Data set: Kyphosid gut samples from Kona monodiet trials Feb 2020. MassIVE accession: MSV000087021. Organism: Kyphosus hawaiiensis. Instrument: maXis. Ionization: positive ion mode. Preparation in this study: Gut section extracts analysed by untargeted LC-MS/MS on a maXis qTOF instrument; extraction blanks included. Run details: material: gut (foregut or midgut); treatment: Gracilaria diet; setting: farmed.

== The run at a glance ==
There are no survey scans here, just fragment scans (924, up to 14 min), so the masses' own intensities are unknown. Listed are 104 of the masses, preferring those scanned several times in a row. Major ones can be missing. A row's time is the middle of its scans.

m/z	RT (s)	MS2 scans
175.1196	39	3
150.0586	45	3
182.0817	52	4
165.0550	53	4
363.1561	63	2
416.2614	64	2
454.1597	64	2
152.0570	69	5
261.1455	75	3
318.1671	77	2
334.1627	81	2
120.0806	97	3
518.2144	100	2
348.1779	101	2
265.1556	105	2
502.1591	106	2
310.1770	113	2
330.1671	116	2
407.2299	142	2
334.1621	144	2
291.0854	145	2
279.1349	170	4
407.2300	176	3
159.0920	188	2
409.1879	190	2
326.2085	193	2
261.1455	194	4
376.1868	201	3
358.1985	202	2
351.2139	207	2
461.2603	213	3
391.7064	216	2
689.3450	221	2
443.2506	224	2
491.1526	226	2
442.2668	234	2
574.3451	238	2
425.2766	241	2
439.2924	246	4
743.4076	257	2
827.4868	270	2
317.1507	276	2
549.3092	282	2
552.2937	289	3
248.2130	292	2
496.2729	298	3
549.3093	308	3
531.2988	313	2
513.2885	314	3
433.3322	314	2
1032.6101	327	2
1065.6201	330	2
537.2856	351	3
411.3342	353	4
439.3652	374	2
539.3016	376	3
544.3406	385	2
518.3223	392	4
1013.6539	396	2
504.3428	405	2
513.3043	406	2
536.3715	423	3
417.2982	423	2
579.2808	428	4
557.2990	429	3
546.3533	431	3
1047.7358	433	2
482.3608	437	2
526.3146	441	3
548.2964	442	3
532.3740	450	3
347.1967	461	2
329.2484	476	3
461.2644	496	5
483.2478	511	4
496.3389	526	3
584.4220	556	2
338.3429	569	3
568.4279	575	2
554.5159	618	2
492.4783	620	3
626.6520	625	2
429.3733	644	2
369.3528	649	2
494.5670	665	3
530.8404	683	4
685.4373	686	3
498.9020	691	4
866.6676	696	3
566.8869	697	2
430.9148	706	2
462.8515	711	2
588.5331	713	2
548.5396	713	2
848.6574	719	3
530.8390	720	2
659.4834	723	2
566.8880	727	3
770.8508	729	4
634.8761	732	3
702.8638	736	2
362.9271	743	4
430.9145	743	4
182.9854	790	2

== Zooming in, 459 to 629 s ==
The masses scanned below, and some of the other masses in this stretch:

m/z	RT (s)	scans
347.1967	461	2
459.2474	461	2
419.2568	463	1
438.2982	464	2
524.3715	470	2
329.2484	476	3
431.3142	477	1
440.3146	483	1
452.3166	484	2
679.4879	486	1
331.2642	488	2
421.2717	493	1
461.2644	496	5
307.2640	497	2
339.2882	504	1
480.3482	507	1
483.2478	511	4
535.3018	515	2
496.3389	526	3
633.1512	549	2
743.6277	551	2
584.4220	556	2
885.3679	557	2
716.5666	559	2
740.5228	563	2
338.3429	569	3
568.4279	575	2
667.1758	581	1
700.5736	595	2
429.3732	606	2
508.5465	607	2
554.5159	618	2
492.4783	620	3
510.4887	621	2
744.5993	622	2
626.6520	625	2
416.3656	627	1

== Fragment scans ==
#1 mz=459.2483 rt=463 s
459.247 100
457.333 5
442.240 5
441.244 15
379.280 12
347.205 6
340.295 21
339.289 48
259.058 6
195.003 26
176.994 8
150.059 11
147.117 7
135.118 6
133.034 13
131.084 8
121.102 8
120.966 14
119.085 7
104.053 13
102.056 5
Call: The ion is C21H41NaO7P+.

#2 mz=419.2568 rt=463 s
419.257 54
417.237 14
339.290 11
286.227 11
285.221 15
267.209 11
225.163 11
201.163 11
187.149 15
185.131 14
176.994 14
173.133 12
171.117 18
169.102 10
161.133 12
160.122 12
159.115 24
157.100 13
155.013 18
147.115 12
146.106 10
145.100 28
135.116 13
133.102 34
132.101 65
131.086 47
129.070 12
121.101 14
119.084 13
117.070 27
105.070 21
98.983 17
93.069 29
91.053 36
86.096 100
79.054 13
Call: Losses from the precursor: HPO3 to 339.290. Low-mass fragments fit 173.133 C13H17+, 171.117 C13H15+, 169.102 C13H13+, 161.133 C12H17+, 157.100 C12H13+, 145.100 C11H13+, 135.116 C10H15+, 133.102 C10H13+, 131.086 C10H11+, 129.070 C10H9+, 121.101 C9H13+, 117.070 C9H9+, 105.070 C8H9+, 91.053 C7H7+, 86.096 C5H12N+, 79.054 C6H7+. Often a marker: 91.053 (benzyl or tropylium), 86.096 (leucine or isoleucine immonium); isomers are possible.

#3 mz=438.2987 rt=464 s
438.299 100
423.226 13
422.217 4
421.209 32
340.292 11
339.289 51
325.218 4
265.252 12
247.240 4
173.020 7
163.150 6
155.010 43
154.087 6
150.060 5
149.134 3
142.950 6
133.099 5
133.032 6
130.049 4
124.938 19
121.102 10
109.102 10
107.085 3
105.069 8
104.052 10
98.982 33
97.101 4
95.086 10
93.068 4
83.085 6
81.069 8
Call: Tentative composition C21H45NO6P+.
Annotated peaks: 438.299: C21H45NO6P+ (precursor); 339.289: C21H39O3+; 265.252: C18H33O+; 173.020: C3H10O6P+; 155.010: C3H8O5P+; 130.049: C5H8NO3+; 109.102: C8H13+; 107.085: C8H11+; 105.069: C8H9+; 97.101: C7H13+; 95.086: C7H11+; 83.085: C6H11+; 81.069: C6H9+

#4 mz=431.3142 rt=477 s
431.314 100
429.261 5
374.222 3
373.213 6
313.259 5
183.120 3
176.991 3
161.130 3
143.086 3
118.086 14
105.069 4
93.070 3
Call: Low-mass fragments fit 118.086 C5H12NO2+, 105.069 C8H9+, 93.070 C7H9+.

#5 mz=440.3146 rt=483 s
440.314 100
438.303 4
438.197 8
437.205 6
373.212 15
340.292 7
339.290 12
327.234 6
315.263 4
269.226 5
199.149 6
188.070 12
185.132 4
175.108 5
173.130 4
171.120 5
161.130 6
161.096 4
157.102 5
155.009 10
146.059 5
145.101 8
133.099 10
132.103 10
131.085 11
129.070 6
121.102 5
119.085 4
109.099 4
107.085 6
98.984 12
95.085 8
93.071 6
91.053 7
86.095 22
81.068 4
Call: Ion C26H43NNaO3+, likely [M+Na]+ of C26H43NO3; structure open. Likely class: Carboxylic acids and derivatives. Another ion of the same compound would help confirm this.
Annotated peaks: 440.314: C26H43NNaO3+ (precursor); 339.290: C21H39O3+; 269.226: C20H29+; 188.070: C11H10NO2+; 185.132: C14H17+; 175.108: C10H16NaO+; 161.096: C11H13O+; 157.102: C12H13+; 145.101: C11H13+; 132.103: C6H14NO2+; 131.085: C10H11+; 129.070: C10H9+; 121.102: C9H13+; 119.085: C9H11+; 107.085: C8H11+; 95.085: C7H11+; 93.071: C7H9+

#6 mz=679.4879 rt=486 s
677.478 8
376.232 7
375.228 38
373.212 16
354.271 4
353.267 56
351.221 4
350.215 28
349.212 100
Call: Tentative formulas, best first: C38H67N2O8+ 0.14.

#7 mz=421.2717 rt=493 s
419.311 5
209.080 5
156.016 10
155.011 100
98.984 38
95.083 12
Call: Ion C21H42O6P+, likely [M+H]+ of C21H41O6P; structure open.
Annotated peaks: 155.011: C3H8O5P+; 98.984: H4O4P+

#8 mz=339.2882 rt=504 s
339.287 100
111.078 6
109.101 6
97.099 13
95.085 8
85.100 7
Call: Tentative composition C21H39O3+. May be an in-source fragment.
Annotated peaks: 339.287: C21H39O3+ (precursor); 109.101: C8H13+; 95.085: C7H11+; 85.100: C6H13+

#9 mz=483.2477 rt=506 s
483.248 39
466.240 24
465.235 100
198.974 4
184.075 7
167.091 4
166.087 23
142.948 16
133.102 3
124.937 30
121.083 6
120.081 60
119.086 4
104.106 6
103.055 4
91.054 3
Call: Losses from the precursor: H2O to 465.235. Low-mass fragments fit 120.081 C8H10N+, 104.106 C5H14NO+. Often a marker: 120.081 (phenylalanine immonium); isomers are possible.

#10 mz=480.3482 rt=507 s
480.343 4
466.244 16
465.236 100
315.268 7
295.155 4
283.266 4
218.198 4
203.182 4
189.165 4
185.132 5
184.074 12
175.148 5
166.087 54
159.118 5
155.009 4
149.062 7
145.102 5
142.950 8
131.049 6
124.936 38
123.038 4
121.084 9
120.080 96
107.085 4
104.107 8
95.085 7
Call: Ion C31H46NO3+, likely [M+H]+ of C31H45NO3; structure open.

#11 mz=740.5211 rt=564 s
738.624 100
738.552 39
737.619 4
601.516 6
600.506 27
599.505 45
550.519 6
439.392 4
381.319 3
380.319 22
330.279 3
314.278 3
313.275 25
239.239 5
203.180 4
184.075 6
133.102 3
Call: The ion is C41H75NO8P+.

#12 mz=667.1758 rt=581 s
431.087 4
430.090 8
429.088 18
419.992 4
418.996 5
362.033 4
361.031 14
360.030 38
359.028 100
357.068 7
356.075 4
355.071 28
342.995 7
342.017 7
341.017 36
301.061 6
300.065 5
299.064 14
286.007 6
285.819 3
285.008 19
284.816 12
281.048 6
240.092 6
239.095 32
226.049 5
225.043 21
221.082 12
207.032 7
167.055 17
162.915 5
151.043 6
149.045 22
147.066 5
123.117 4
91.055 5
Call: Likely siloxane background ion.

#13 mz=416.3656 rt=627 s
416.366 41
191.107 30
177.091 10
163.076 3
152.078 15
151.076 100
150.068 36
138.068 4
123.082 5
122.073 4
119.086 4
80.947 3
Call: Tentative formulas, best first: C24H51NO2P+ 0.12.

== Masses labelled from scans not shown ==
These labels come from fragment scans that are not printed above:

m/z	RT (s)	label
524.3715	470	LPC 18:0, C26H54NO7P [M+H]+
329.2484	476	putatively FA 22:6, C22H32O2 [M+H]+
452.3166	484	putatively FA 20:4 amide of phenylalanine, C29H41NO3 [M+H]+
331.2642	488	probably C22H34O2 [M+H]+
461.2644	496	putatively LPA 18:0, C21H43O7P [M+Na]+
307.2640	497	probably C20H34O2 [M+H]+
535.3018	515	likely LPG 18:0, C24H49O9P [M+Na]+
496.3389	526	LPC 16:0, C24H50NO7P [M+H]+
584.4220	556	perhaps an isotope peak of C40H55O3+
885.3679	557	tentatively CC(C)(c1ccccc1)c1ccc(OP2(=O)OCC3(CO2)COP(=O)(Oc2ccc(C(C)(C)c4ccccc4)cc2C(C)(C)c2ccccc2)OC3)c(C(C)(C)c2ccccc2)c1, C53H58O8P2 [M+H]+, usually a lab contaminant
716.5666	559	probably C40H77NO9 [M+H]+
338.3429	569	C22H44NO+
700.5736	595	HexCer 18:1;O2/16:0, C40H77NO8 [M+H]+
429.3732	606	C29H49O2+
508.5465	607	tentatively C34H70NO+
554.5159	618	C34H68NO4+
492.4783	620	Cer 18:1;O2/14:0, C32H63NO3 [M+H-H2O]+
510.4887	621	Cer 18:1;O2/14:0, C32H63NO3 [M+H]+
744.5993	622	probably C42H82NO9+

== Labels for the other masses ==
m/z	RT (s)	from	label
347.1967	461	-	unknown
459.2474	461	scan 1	probably C21H41NaO7P+
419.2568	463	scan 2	unknown
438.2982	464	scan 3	tentatively C21H45NO6P+
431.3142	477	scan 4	unknown
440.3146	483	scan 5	probably C26H43NO3 [M+Na]+
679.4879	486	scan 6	unknown
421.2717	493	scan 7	probably C21H41O6P [M+H]+
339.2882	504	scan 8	tentatively C21H39O3+
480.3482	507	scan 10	probably C31H45NO3 [M+H]+
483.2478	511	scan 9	unknown
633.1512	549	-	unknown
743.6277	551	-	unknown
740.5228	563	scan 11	probably C41H75NO8P+
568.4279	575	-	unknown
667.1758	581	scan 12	probably a siloxane background ion
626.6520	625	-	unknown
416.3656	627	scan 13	unknown